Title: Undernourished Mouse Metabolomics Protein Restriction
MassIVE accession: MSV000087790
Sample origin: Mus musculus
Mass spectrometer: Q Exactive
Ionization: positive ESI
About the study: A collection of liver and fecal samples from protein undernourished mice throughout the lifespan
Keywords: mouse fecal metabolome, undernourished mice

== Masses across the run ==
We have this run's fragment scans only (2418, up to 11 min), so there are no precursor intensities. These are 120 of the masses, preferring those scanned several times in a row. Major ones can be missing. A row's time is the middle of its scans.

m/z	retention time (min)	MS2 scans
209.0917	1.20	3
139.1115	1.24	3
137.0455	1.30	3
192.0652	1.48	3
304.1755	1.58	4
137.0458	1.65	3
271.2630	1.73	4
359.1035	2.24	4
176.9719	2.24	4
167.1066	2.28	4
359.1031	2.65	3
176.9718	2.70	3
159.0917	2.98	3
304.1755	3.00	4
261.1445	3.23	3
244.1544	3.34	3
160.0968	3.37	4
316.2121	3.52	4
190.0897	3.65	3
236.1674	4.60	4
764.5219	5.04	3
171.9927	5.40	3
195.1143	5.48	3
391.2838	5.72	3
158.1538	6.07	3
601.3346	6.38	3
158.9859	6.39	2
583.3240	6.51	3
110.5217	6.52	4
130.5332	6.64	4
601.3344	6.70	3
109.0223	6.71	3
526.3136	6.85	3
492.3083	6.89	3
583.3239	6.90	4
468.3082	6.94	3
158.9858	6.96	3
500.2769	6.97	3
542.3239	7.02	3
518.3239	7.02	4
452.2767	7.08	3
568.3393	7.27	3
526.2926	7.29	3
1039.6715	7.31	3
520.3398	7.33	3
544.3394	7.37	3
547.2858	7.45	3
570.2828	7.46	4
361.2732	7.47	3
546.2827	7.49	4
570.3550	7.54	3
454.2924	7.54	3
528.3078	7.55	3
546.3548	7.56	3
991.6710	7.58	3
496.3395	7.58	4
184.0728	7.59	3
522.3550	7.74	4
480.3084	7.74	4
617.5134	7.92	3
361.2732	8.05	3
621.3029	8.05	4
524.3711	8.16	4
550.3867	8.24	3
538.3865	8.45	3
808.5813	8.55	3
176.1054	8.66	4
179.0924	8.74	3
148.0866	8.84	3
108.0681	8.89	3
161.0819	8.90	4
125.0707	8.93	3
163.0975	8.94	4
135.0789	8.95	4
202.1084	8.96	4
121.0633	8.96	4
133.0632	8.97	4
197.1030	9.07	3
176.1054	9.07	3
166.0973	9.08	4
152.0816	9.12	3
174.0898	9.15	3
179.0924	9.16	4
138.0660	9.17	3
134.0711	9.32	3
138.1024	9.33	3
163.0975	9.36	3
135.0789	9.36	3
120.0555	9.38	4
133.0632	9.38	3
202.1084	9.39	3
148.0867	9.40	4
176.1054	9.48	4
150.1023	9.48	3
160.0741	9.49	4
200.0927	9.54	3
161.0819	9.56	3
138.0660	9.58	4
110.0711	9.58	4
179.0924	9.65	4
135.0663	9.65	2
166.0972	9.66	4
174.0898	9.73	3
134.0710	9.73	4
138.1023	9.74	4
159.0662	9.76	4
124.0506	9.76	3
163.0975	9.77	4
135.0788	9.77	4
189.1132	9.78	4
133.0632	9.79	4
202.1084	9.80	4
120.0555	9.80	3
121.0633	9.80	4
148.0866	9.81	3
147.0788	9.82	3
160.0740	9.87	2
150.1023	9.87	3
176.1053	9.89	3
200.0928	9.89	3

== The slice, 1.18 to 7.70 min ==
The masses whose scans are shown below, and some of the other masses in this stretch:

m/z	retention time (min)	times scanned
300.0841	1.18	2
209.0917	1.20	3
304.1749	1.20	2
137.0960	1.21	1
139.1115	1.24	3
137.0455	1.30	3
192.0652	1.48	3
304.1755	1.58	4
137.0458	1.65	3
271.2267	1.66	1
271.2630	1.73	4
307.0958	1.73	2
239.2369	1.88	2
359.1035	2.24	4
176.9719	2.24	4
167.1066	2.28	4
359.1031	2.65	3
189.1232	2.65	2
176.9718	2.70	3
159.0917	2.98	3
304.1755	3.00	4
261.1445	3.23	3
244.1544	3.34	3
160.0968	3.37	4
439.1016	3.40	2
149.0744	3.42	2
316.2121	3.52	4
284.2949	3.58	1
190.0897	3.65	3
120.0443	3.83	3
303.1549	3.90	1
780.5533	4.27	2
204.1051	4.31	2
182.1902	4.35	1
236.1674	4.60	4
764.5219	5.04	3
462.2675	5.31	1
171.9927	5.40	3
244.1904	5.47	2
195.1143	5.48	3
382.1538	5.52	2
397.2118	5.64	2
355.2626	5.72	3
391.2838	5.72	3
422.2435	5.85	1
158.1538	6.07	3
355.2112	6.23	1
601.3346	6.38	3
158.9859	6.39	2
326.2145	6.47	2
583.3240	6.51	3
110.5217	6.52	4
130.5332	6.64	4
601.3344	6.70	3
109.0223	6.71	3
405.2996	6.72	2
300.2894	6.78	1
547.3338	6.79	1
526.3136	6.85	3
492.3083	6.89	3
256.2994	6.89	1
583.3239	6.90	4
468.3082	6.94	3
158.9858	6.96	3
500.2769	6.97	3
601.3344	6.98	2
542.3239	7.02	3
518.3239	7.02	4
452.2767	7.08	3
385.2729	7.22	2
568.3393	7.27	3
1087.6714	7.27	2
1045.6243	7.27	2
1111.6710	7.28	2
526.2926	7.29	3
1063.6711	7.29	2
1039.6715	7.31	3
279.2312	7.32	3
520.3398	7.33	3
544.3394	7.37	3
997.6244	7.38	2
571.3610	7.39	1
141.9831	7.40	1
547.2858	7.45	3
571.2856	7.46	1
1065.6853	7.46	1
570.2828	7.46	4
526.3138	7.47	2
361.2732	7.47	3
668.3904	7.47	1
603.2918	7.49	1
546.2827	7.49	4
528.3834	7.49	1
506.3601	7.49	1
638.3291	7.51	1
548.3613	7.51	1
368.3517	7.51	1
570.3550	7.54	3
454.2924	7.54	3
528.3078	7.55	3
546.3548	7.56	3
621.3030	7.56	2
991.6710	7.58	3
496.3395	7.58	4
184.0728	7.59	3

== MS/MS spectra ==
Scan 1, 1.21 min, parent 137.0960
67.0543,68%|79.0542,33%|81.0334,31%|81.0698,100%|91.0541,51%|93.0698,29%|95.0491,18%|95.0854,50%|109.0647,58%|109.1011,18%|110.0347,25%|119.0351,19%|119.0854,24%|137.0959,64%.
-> The ion is C9H13O+. Estimated probability 1.00.
Fragment ions: 137.0959: C9H13O+ precursor; 119.0854: C9H11+ (H2O lost); 109.1011: C8H13+ (CO lost); 109.0647: C7H9O+ (C2H4 lost); 95.0854: C7H11+ (C2H2O lost); 95.0491: C6H7O+ (C3H6 lost); 93.0698: C7H9+ (C2H4O lost); 91.0541: C7H7+ (C2H6O lost); 81.0698: C6H9+ (C3H4O lost); 81.0334: C5H5O+ (C4H8 lost); 79.0542: C6H7+ (C3H6O lost); 67.0543: C5H7+ (C4H6O lost)

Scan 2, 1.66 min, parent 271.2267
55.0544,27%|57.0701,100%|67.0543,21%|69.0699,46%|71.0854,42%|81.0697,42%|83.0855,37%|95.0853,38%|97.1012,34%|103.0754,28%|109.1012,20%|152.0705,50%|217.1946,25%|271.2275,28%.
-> The ion is C16H31O3+. Estimated probability 0.99.
Fragment ions: 271.2275: C16H31O3+ precursor; 217.1946: C16H25+ (3 H2O lost); 109.1012: C8H13+ (C8H18O3 lost); 103.0754: C5H11O2+ (C11H20O lost); 97.1012: C7H13+ (C9H18O3 lost); 95.0853: C7H11+ (C9H20O3 lost); 83.0855: C6H11+ (C10H20O3 lost); 81.0697: C6H9+ (C10H22O3 lost); 71.0854: C5H11+; 69.0699: C5H9+; 67.0543: C5H7+; 57.0701: C4H9+; 55.0544: C4H7+

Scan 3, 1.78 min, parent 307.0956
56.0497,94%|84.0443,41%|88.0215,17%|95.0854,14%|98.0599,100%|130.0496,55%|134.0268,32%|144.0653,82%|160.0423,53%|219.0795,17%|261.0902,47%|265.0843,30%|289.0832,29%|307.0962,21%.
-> C11H19N2O6S+; most likely C11H18N2O6S as [M+H]+. No structure assigned. Estimated probability 0.98.
Chance of each structure for C11H18N2O6S [M+H]+: CC(=O)NC(CCSCC(NC(C)=O)C(=O)O)C(=O)O (in silico) 0.22; other 0.78
Fragment ions: 307.0962: C11H19N2O6S+ precursor; 265.0843: C9H17N2O5S+ (C2H2O lost); 261.0902: C10H17N2O4S+ (CH2O2 lost); 219.0795: C8H15N2O3S+ (C3H4O3 lost); 160.0423: C6H10NO2S+ (C5H9NO4 lost); 144.0653: C6H10NO3+ (C5H9NO3S lost); 134.0268: C4H8NO2S+ (C7H11NO4 lost); 130.0496: C5H8NO3+ (C6H11NO3S lost); 98.0599: C5H8NO+; 95.0854: C7H11+; 88.0215: C3H6NS+; 84.0443: C4H6NO+; 56.0497: C3H6N+

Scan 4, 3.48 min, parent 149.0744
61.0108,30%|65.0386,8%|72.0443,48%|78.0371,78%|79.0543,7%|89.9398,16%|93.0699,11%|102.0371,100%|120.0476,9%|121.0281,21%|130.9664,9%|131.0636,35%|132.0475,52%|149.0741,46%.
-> The ion is C5H13N2OS+. Estimated probability 1.00.
Fragment ions: 149.0741: C5H13N2OS+ precursor; 132.0475: C5H10NOS+ (NH3 lost); 131.0636: C5H11N2S+ (H2O lost); 120.0476: C4H10NOS+ (CH3N lost); 102.0371: C4H8NS+ (CH5NO lost); 78.0371: C2H8NS+ (C3H5NO lost); 72.0443: C3H6NO+ (C2H7NS lost); 65.0386: C5H5+; 61.0108: C2H5S+ (C3H8N2O lost)

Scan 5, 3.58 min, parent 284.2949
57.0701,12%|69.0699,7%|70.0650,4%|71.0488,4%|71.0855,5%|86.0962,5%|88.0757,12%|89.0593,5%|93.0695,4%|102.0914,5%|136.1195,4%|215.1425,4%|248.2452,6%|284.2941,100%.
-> C18H38NO+; most likely C18H37NO as [M+H]+. No structure assigned. Estimated probability 0.93.
Chance of each structure for C18H37NO [M+H]+: 4-tetradecylmorpholine, CCCCCCCCCCCCCCN1CCOCC1 0.13; other 0.87
Fragment ions: 284.2941: C18H38NO+ precursor; 102.0914: C5H12NO+ (C13H26 lost); 93.0695: C7H9+; 88.0757: C4H10NO+ (C14H28 lost); 86.0962: C5H12N+ (C13H26O lost); 71.0855: C5H11+; 71.0488: C4H7O+; 70.0650: C4H8N+; 69.0699: C5H9+; 57.0701: C4H9+

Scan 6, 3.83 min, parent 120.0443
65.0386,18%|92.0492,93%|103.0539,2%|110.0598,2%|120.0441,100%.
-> C7H6NO+; most likely C7H5NO as [M+H]+. No structure assigned. Estimated probability 0.98.
Chance of each structure for C7H5NO [M+H]+: 2-Hydroxybenzonitrile, N#Cc1ccccc1O 0.44; 4-Hydroxybenzonitrile, N#Cc1ccc(O)cc1 0.06; Anthranil, c1ccc2nocc2c1 0.04; other 0.46
Fragment ions: 120.0441: C7H6NO+ precursor; 92.0492: C6H6N+ (CO lost); 65.0386: C5H5+ (C2HNO lost)

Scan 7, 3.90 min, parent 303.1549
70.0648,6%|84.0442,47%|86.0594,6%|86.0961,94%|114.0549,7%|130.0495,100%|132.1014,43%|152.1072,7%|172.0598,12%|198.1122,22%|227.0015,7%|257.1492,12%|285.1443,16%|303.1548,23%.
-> C13H23N2O6+; most likely C13H22N2O6 as [M+H]+. No structure assigned. Estimated probability 0.99.
Chance of each structure for C13H22N2O6 [M+H]+: CC(=O)NC(CCC(=O)NC(CC(C)C)C(=O)O)C(=O)O (in silico) 0.19; other 0.81
Fragment ions: 303.1548: C13H23N2O6+ precursor; 285.1443: C13H21N2O5+ (H2O lost); 257.1492: C12H21N2O4+ (CH2O2 lost); 198.1122: C10H16NO3+ (C3H7NO3 lost); 172.0598: C7H10NO4+ (C6H13NO2 lost); 152.1072: C9H14NO+ (C4H9NO5 lost); 132.1014: C6H14NO2+ (C7H9NO4 lost); 130.0495: C5H8NO3+ (C8H15NO3 lost); 114.0549: C5H8NO2+ (C8H15NO4 lost); 86.0961: C5H12N+; 86.0594: C4H8NO+; 84.0442: C4H6NO+; 70.0648: C4H8N+

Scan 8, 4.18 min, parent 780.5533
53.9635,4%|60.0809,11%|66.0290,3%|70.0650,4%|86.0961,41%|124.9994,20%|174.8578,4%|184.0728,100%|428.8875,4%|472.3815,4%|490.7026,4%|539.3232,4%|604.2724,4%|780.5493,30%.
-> Level 3: PC 36:5 | C44H78NO8P | [M+H]+.
Fragment ions: 780.5493: C44H79NO8P+ precursor; 184.0728: C5H15NO4P+; 124.9994: C2H6O4P+; 86.0961: C5H12N+; 70.0650: C4H8N+; 60.0809: C3H10N+

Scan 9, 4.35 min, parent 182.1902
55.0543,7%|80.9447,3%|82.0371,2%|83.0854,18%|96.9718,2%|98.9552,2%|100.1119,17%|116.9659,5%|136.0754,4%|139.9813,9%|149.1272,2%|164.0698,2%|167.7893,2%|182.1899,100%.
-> The ion is C12H24N+. Estimated probability 0.99. Likely class: Organonitrogen compounds.
Fragment ions: 182.1899: C12H24N+ precursor; 100.1119: C6H14N+ (C6H10 lost); 83.0854: C6H11+ (C6H13N lost); 55.0543: C4H7+ (C8H17N lost)

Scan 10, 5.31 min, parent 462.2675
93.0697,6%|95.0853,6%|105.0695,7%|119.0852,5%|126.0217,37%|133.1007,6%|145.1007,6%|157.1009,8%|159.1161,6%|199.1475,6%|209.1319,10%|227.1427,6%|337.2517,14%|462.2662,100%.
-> Level 3: related to the [M+H-2H2O]+ ion of (((7a,12b)-7,12-dihydroxy-24-oxocholan-24-yl)amino)ethanesulfonic acid, CC(CCC(=O)NCCS(=O)(=O)O)C1CCC2C3C(O)CC4CCCCC4(C)C3CC(O)C12C, with -H2 (-2.0157 Da). Ion formula C26H40NO4S+. The scaffold is a hypothesis.
Fragment ions: 462.2662: C26H40NO4S+ precursor; 337.2517: C24H33O+ (C2H7NO3S lost); 227.1427: C16H19O+; 209.1319: C16H17+; 199.1475: C15H19+; 159.1161: C12H15+; 157.1009: C12H13+; 145.1007: C11H13+; 133.1007: C10H13+; 126.0217: C2H8NO3S+; 119.0852: C9H11+; 105.0695: C8H9+; 95.0853: C7H11+; 93.0697: C7H9+

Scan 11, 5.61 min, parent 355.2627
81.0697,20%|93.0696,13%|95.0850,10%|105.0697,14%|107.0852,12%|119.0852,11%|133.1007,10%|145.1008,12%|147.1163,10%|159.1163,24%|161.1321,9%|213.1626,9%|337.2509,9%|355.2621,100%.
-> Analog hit: Bufalin | CC12CCC(O)CC1CCC1C2CCC2(C)C(c3ccc(=O)oc3)CCC12O | [M+H]+ | delta -31.9898 | -O2. Formula C24H34O2, [M+H]+. Probably two oxygens fewer; the site is not known. The link is tentative.
Fragment ions: 355.2621: C24H35O2+ precursor; 337.2509: C24H33O+ (H2O lost); 161.1321: C12H17+ (C12H18O2 lost); 159.1163: C12H15+ (C12H20O2 lost); 147.1163: C11H15+; 145.1008: C11H13+; 133.1007: C10H13+; 119.0852: C9H11+; 107.0852: C8H11+; 105.0697: C8H9+; 95.0850: C7H11+; 93.0696: C7H9+; 81.0697: C6H9+

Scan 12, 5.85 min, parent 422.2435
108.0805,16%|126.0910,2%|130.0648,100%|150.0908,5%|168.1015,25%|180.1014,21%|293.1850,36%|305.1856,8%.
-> C25H32N3O3+; most likely C25H31N3O3 as [M+H]+. No structure assigned. Estimated probability 0.89.
Fragment ions: 305.1856: C17H25N2O3+ (C8H7N lost); 293.1850: C16H25N2O3+ (C9H7N lost); 180.1014: C10H14NO2+; 168.1015: C9H14NO2+; 150.0908: C9H12NO+; 130.0648: C9H8N+; 108.0805: C7H10N+

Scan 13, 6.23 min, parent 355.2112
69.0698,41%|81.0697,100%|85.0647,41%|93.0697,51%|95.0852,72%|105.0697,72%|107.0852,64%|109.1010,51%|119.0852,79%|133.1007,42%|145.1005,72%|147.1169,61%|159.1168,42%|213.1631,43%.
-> Best ion formula, uncertain: C19H31O6+. Estimated probability 0.85.
Fragment ions: 213.1631: C16H21+; 159.1168: C12H15+ (C7H16O6 lost); 147.1169: C11H15+; 145.1005: C11H13+; 133.1007: C10H13+; 119.0852: C9H11+; 109.1010: C8H13+; 107.0852: C8H11+; 105.0697: C8H9+; 95.0852: C7H11+; 93.0697: C7H9+; 85.0647: C5H9O+; 81.0697: C6H9+; 69.0698: C5H9+

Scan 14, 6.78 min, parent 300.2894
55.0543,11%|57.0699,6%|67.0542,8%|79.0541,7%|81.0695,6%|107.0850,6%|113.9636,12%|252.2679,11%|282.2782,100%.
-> C18H38NO2+; most likely C18H37NO2 as [M+H]+. No structure assigned. Estimated probability 0.99.
Fragment ions: 282.2782: C18H36NO+ (H2O lost); 252.2679: C17H34N+ (CH4O2 lost); 107.0850: C8H11+; 81.0695: C6H9+; 79.0541: C6H7+; 67.0542: C5H7+; 57.0699: C4H9+; 55.0543: C4H7+

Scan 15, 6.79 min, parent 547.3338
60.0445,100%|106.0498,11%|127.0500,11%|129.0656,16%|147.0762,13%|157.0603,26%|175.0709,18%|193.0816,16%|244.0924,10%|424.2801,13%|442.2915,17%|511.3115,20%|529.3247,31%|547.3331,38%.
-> C25H47N4O9+; most likely C25H46N4O9 as [M+H]+. No structure assigned. Estimated probability 0.95. Likely class: Polypeptides.
Chance of each structure for C25H46N4O9 [M+H]+: CCCCCCCCCCCCCC(=O)NCC(=O)NC(CO)C(=O)NC(CO)C(=O)NC(CO)C(=O)O (in silico) 0.16; other 0.84
Fragment ions: 547.3331: C25H47N4O9+ precursor; 511.3115: C25H43N4O7+ (2 H2O lost); 424.2801: C22H38N3O5+ (C3H9NO4 lost); 244.0924: C9H14N3O5+; 193.0816: C6H13N2O5+; 175.0709: C6H11N2O4+; 157.0603: C6H9N2O3+; 147.0762: C5H11N2O3+; 129.0656: C5H9N2O2+; 127.0500: C5H7N2O2+; 106.0498: C3H8NO3+; 60.0445: C2H6NO+

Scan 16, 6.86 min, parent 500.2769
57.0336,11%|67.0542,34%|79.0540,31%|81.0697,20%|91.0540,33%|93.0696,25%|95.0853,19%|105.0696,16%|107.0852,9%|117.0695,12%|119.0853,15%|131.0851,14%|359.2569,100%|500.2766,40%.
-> Fragments are those of a lysophosphatidylethanolamine. Mass fits LPE 20:5, C25H42NO7P, as [M+H]+.
Fragment ions: 500.2766: C25H43NO7P+ precursor; 359.2569: C23H35O3+ (C2H8NO4P lost); 131.0851: C10H11+; 119.0853: C9H11+; 117.0695: C9H9+; 107.0852: C8H11+; 105.0696: C8H9+; 95.0853: C7H11+; 93.0696: C7H9+; 91.0540: C7H7+; 81.0697: C6H9+; 79.0540: C6H7+; 67.0542: C5H7+; 57.0336: C3H5O+

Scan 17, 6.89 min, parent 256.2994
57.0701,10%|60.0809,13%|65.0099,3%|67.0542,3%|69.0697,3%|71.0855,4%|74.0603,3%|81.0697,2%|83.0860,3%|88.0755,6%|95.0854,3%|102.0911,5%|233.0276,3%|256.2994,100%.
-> The ion is C17H38N+. Estimated probability 0.99.
Fragment ions: 256.2994: C17H38N+ precursor; 83.0860: C6H11+; 71.0855: C5H11+ (C12H27N lost); 69.0697: C5H9+; 57.0701: C4H9+ (C13H29N lost)

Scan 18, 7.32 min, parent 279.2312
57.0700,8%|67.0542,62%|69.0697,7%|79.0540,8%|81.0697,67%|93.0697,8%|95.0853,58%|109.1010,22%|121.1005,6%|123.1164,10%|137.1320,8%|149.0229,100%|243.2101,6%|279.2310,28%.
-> The ion is C18H31O2+. Estimated probability 1.00.
Fragment ions: 279.2310: C18H31O2+ precursor; 243.2101: C18H27+ (2 H2O lost); 137.1320: C10H17+ (C8H14O2 lost); 123.1164: C9H15+ (C9H16O2 lost); 121.1005: C9H13+ (C9H18O2 lost); 109.1010: C8H13+ (C10H18O2 lost); 95.0853: C7H11+ (C11H20O2 lost); 93.0697: C7H9+ (C11H22O2 lost); 81.0697: C6H9+ (C12H22O2 lost); 79.0540: C6H7+; 69.0697: C5H9+; 67.0542: C5H7+; 57.0700: C4H9+

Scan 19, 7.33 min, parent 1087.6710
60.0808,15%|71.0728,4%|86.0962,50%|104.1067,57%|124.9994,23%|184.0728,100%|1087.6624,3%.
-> Probably LPC 20:4, C28H50NO7P, as [2M+H]+. This ion alone may not settle the call. Estimated probability 0.80.
Fragment ions: 1087.6624: C56H101N2O14P2+ precursor; 184.0728: C5H15NO4P+; 124.9994: C2H6O4P+; 104.1067: C5H14NO+; 86.0962: C5H12N+; 60.0808: C3H10N+

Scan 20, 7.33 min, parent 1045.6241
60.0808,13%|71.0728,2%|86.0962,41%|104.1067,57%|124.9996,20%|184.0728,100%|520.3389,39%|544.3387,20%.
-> Fragments with one fitting formula: 104.1067 C5H14NO+, 86.0962 C5H12N+, 60.0808 C3H10N+. Commonly read as 104.1067 (choline), though other structures fit.

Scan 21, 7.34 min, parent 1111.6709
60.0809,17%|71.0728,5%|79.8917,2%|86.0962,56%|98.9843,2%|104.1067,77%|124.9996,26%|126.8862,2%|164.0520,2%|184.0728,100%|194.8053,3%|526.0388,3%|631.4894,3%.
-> Fragments with one fitting formula: 104.1067 C5H14NO+, 86.0962 C5H12N+, 60.0809 C3H10N+. Commonly read as 104.1067 (choline), though other structures fit.

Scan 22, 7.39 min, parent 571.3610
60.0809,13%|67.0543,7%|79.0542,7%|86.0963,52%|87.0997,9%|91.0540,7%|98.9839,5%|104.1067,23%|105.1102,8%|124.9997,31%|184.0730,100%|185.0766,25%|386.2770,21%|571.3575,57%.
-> Fragments with one fitting formula: 104.1067 C5H14NO+, 91.0540 C7H7+, 86.0963 C5H12N+, 79.0542 C6H7+, 67.0543 C5H7+, 60.0809 C3H10N+. Commonly read as 104.1067 (choline), though other structures fit.

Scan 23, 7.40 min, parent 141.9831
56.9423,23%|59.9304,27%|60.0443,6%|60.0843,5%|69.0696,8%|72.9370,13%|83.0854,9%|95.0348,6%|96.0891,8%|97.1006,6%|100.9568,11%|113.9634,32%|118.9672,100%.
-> Likely inorganic or metal-containing ion. Estimated probability 0.80.

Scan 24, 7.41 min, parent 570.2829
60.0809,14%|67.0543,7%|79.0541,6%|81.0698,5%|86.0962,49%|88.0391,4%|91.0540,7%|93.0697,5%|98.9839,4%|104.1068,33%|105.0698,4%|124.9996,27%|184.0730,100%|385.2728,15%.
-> Tentatively the lipid LPS 22:6 (C28H44NO9P, [M+H]+). This scan alone may not settle the call. Estimated probability 0.55.
Fragment ions: 385.2728: C25H37O3+ (C3H8NO6P lost); 184.0730: C5H15NO4P+; 124.9996: C2H6O4P+; 104.1068: C5H14NO+; 98.9839: H4O4P+; 93.0697: C7H9+; 91.0540: C7H7+; 86.0962: C5H12N+; 81.0698: C6H9+; 79.0541: C6H7+; 67.0543: C5H7+; 60.0809: C3H10N+

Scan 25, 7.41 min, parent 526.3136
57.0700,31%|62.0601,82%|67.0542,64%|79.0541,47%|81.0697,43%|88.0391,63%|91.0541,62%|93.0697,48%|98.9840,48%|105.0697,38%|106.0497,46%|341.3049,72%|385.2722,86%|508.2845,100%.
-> The ion is C24H49NO9P+. Estimated probability 0.98.
Fragment ions: 341.3049: C21H41O3+ (C3H8NO6P lost); 106.0497: C3H8NO3+; 105.0697: C8H9+; 98.9840: H4O4P+; 93.0697: C7H9+; 91.0541: C7H7+; 88.0391: C3H6NO2+; 81.0697: C6H9+; 79.0541: C6H7+; 67.0542: C5H7+; 62.0601: C2H8NO+; 57.0700: C4H9+

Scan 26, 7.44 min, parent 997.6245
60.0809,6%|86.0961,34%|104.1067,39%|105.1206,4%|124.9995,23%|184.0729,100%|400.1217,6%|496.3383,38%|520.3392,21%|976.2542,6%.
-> Fragments with one fitting formula: 104.1067 C5H14NO+, 86.0961 C5H12N+, 60.0809 C3H10N+. Commonly read as 104.1067 (choline), though other structures fit.

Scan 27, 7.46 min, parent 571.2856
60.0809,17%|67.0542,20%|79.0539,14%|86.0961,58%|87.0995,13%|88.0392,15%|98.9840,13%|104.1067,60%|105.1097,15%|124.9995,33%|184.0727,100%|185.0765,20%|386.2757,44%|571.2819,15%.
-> Tentatively the lipid LPS 22:6 (C28H44NO9P, [M+H]+). The selected precursor is its M+1 isotope peak. Estimated probability 0.58.

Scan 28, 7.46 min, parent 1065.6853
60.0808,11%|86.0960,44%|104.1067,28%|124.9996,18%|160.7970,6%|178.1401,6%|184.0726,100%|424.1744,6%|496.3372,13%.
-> Probably LPC 18:1, C26H52NO7P, as [2M+Na]+. This ion alone may not settle the call. Estimated probability 0.83.
Fragment ions: 424.1744: C24H26NO6+; 104.1067: C5H14NO+; 86.0960: C5H12N+; 60.0808: C3H10N+

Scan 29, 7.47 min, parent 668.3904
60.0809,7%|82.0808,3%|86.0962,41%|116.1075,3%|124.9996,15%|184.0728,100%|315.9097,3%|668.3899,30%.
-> Fragments with one fitting formula: 86.0962 C5H12N+, 60.0809 C3H10N+. Formula candidates: C35H59NO9P+, score 0.29.

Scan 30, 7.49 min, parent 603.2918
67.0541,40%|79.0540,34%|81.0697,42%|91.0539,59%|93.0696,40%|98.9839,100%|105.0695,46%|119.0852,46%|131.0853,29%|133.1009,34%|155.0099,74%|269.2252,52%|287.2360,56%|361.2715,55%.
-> Best ion formula, uncertain: C29H48O11P+. Estimated probability 0.66.
Fragment ions: 361.2715: C23H37O3+; 287.2360: C20H31O+; 269.2252: C20H29+; 155.0099: C3H8O5P+; 133.1009: C10H13+; 131.0853: C10H11+; 119.0852: C9H11+; 105.0695: C8H9+; 98.9839: H4O4P+; 93.0696: C7H9+; 91.0539: C7H7+; 81.0697: C6H9+; 79.0540: C6H7+; 67.0541: C5H7+

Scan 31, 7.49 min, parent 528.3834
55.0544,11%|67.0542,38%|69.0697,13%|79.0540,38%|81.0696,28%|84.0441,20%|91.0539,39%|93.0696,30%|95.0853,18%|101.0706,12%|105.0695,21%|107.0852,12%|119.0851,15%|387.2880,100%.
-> C27H51N4O6+; most likely C27H50N4O6 as [M+H]+. No structure assigned. Estimated probability 0.86. Likely class: Carboxylic acids and derivatives. The selected precursor is its M+1 isotope peak.

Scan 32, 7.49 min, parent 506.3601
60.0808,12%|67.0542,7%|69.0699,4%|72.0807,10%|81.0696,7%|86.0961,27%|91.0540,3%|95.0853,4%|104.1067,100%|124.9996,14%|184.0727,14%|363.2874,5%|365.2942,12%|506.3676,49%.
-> Probably LPC O-18:2, C26H52NO6P, as [M+H]+. Estimated probability 0.74.
Fragment ions: 363.2874: C23H39O3+; 184.0727: C5H15NO4P+; 124.9996: C2H6O4P+; 104.1067: C5H14NO+; 95.0853: C7H11+; 86.0961: C5H12N+; 81.0696: C6H9+; 72.0807: C4H10N+; 67.0542: C5H7+; 60.0808: C3H10N+

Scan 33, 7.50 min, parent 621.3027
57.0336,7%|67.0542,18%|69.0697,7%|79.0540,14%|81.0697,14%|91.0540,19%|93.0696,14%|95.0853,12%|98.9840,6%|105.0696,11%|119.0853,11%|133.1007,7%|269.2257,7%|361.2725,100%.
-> Tentatively the lipid LPI 20:4 (C29H49O12P, [M+H]+). Estimated probability 0.55.
Fragment ions: 361.2725: C23H37O3+; 269.2257: C20H29+; 133.1007: C10H13+; 119.0853: C9H11+; 105.0696: C8H9+; 98.9840: H4O4P+; 95.0853: C7H11+; 93.0696: C7H9+; 91.0540: C7H7+; 81.0697: C6H9+; 79.0540: C6H7+; 69.0697: C5H9+; 67.0542: C5H7+; 57.0336: C3H5O+

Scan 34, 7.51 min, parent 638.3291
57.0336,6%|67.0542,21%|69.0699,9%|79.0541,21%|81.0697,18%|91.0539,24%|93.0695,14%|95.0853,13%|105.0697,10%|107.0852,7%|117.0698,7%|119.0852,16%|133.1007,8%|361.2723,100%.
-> Comes out with scan 33, and the two masses fit one molecule, C29H49O12P, as [M+H]+ there and [M+NH4]+ here. Tentatively the lipid LPI 20:4 (C29H49O12P, [M+NH4]+). Estimated probability 0.53.
Fragment ions: 361.2723: C23H37O3+; 133.1007: C10H13+; 119.0852: C9H11+; 117.0698: C9H9+; 107.0852: C8H11+; 105.0697: C8H9+; 95.0853: C7H11+; 93.0695: C7H9+; 91.0539: C7H7+; 81.0697: C6H9+; 79.0541: C6H7+; 69.0699: C5H9+; 67.0542: C5H7+; 57.0336: C3H5O+

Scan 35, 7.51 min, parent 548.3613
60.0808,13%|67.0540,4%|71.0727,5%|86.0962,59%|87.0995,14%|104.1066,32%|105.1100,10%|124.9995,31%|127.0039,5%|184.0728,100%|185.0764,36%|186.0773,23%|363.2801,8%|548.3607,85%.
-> Fragments with one fitting formula: 104.1066 C5H14NO+, 86.0962 C5H12N+, 60.0808 C3H10N+. Commonly read as 104.1066 (choline), though other structures fit.

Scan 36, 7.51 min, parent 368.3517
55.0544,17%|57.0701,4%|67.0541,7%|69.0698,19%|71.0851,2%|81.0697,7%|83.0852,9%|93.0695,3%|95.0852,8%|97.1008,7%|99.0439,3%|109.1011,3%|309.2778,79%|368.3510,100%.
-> Tentatively the lipid FA 18:1 ester of choline (C23H46NO2, [M]+). Estimated probability 0.63.
Fragment ions: 368.3510: C23H46NO2+ precursor; 309.2778: C20H37O2+ (C3H9N lost); 109.1011: C8H13+; 97.1008: C7H13+; 95.0852: C7H11+; 83.0852: C6H11+; 81.0697: C6H9+; 69.0698: C5H9+; 67.0541: C5H7+; 57.0701: C4H9+; 55.0544: C4H7+

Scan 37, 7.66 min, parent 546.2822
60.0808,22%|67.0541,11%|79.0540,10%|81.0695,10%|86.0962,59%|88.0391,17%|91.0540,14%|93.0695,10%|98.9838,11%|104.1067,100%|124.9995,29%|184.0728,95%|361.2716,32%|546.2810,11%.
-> Tentatively the lipid LPS 20:4 (C26H44NO9P, [M+H]+). This scan alone may not settle the call. Estimated probability 0.54.
Fragment ions: 546.2810: C26H45NO9P+ precursor; 361.2716: C23H37O3+ (C3H8NO6P lost); 184.0728: C5H15NO4P+; 124.9995: C2H6O4P+; 104.1067: C5H14NO+; 98.9838: H4O4P+; 93.0695: C7H9+; 91.0540: C7H7+; 88.0391: C3H6NO2+; 86.0962: C5H12N+; 81.0695: C6H9+; 79.0540: C6H7+; 67.0541: C5H7+; 60.0808: C3H10N+

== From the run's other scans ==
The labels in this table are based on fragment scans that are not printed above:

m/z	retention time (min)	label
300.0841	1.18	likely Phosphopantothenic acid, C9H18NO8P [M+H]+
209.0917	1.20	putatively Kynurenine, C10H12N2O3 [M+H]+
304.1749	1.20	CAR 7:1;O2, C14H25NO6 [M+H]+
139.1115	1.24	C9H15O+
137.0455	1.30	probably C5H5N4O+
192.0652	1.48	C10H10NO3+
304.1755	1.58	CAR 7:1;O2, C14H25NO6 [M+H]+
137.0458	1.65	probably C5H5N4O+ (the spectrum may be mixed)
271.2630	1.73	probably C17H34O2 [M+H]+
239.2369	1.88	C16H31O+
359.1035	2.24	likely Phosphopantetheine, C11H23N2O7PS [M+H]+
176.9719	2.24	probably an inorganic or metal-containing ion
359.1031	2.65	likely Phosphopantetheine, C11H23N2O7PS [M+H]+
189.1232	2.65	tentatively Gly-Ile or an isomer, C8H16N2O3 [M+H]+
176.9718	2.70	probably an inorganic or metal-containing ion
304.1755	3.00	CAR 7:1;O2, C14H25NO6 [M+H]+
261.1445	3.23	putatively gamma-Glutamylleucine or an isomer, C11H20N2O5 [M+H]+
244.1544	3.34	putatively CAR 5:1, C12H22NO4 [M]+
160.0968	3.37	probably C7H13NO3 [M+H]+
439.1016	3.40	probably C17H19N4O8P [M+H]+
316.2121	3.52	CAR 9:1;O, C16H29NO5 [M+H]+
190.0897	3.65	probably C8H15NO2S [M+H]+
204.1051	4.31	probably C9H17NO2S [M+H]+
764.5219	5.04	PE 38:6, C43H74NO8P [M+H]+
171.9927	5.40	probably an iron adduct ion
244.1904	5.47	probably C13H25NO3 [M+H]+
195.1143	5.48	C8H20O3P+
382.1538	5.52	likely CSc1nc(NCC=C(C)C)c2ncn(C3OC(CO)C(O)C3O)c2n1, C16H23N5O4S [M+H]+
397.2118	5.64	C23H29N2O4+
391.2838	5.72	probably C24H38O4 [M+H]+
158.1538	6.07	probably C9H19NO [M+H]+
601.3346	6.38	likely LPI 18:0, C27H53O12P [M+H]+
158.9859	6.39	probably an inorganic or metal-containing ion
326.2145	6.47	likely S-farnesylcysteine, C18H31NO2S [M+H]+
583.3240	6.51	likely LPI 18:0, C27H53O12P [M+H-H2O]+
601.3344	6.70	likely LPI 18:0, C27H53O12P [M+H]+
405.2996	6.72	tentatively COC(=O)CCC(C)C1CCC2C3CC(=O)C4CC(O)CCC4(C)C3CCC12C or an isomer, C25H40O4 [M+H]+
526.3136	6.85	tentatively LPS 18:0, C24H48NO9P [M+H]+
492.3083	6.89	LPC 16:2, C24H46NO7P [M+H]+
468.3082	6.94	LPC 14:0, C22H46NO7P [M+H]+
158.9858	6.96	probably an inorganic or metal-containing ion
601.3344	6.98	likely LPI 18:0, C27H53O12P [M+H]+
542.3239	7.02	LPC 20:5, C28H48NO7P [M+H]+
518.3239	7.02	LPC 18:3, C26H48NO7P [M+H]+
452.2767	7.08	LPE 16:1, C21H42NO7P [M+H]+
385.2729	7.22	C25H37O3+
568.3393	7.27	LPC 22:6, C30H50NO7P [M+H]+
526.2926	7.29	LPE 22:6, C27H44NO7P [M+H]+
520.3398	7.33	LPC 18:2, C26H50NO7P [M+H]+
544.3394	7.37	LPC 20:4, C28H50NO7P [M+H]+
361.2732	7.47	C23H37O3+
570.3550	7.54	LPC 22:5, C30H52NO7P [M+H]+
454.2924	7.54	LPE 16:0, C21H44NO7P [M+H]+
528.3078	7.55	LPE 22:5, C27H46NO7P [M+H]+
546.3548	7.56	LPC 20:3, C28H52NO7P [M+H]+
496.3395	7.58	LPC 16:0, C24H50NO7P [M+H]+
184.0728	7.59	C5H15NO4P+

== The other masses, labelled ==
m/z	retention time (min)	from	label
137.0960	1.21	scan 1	C9H13O+
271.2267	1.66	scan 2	C16H31O3+
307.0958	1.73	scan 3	probably C11H18N2O6S [M+H]+
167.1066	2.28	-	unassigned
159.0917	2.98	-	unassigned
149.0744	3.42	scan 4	C5H13N2OS+
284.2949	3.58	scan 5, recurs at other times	probably C18H37NO [M+H]+ (perhaps background, or a peak's tail)
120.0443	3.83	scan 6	probably C7H5NO [M+H]+
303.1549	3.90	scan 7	probably C13H22N2O6 [M+H]+
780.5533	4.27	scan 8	PC 36:5, C44H78NO8P [M+H]+
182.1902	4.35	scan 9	C12H24N+
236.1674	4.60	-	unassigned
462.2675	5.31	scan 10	C26H40NO4S+
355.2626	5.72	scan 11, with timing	probably [M+H-2H2O]+ of the molecule that gives 391.2838 (C24H38O4)
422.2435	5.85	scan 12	probably C25H31N3O3 [M+H]+
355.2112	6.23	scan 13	tentatively C19H31O6+
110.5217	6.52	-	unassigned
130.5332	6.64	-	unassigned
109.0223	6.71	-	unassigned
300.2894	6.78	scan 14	probably C18H37NO2 [M+H]+
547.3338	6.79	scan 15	probably C25H46N4O9 [M+H]+
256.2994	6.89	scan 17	C17H38N+
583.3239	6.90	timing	probably [M+H-H2O]+ of the molecule that gives 601.3344 (likely LPI 18:0)
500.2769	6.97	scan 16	LPE 20:5, C25H42NO7P [M+H]+
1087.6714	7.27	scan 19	likely LPC 20:4, C28H50NO7P [2M+H]+
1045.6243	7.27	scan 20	unassigned
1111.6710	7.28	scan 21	unassigned
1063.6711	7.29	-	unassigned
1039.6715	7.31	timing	probably [2M+H]+ of the molecule that gives 520.3398 (LPC 18:2)
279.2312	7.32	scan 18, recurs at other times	C18H31O2+ (perhaps background, or a peak's tail)
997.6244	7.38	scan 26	unassigned
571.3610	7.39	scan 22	unassigned
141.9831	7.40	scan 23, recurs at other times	probably an inorganic or metal-containing ion (perhaps background, or a peak's tail)
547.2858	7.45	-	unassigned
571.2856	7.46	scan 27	perhaps an isotope peak of C28H45NO9P+
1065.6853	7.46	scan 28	likely LPC 18:1, C26H52NO7P [2M+Na]+
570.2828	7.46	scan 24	tentatively LPS 22:6, C28H44NO9P [M+H]+
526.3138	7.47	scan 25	C24H49NO9P+
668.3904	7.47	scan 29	unassigned
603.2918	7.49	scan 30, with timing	probably [M+H-H2O]+ of the molecule that gives 621.3030 (tentatively LPI 20:4)
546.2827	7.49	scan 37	tentatively LPS 20:4, C26H44NO9P [M+H]+
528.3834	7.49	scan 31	perhaps an isotope peak of C27H51N4O6+
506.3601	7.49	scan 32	likely LPC O-18:2, C26H52NO6P [M+H]+
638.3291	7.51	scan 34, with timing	probably [M+NH4]+ of the molecule that gives 621.3030 (tentatively LPI 20:4)
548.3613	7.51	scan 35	unassigned
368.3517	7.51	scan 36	tentatively FA 18:1 ester of choline, C23H46NO2 [M]+
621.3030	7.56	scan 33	tentatively LPI 20:4, C29H49O12P [M+H]+
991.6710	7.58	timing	probably [2M+H]+ of the molecule that gives 496.3395 (LPC 16:0)

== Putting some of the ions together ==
- At 5.72 min, 2 masses probably come from one molecule, C24H38O4: 391.2838 [M+H]+ and 355.2626 [M+H-2H2O]+.
- At 6.98 min, 2 masses probably come from one molecule, likely LPI 18:0 (C27H53O12P): 601.3344 [M+H]+ and 583.3239 [M+H-H2O]+.
- At 7.33 min, 2 masses probably come from one molecule, LPC 18:2 (C26H50NO7P): 520.3398 [M+H]+ and 1039.6715 [2M+H]+.
- At 7.56 min, 3 masses probably come from one molecule, tentatively LPI 20:4 (C29H49O12P): 621.3030 [M+H]+, 638.3291 [M+NH4]+ and 603.2918 [M+H-H2O]+.
- At 7.58 min, 2 masses probably come from one molecule, LPC 16:0 (C24H50NO7P): 496.3395 [M+H]+ and 991.6710 [2M+H]+.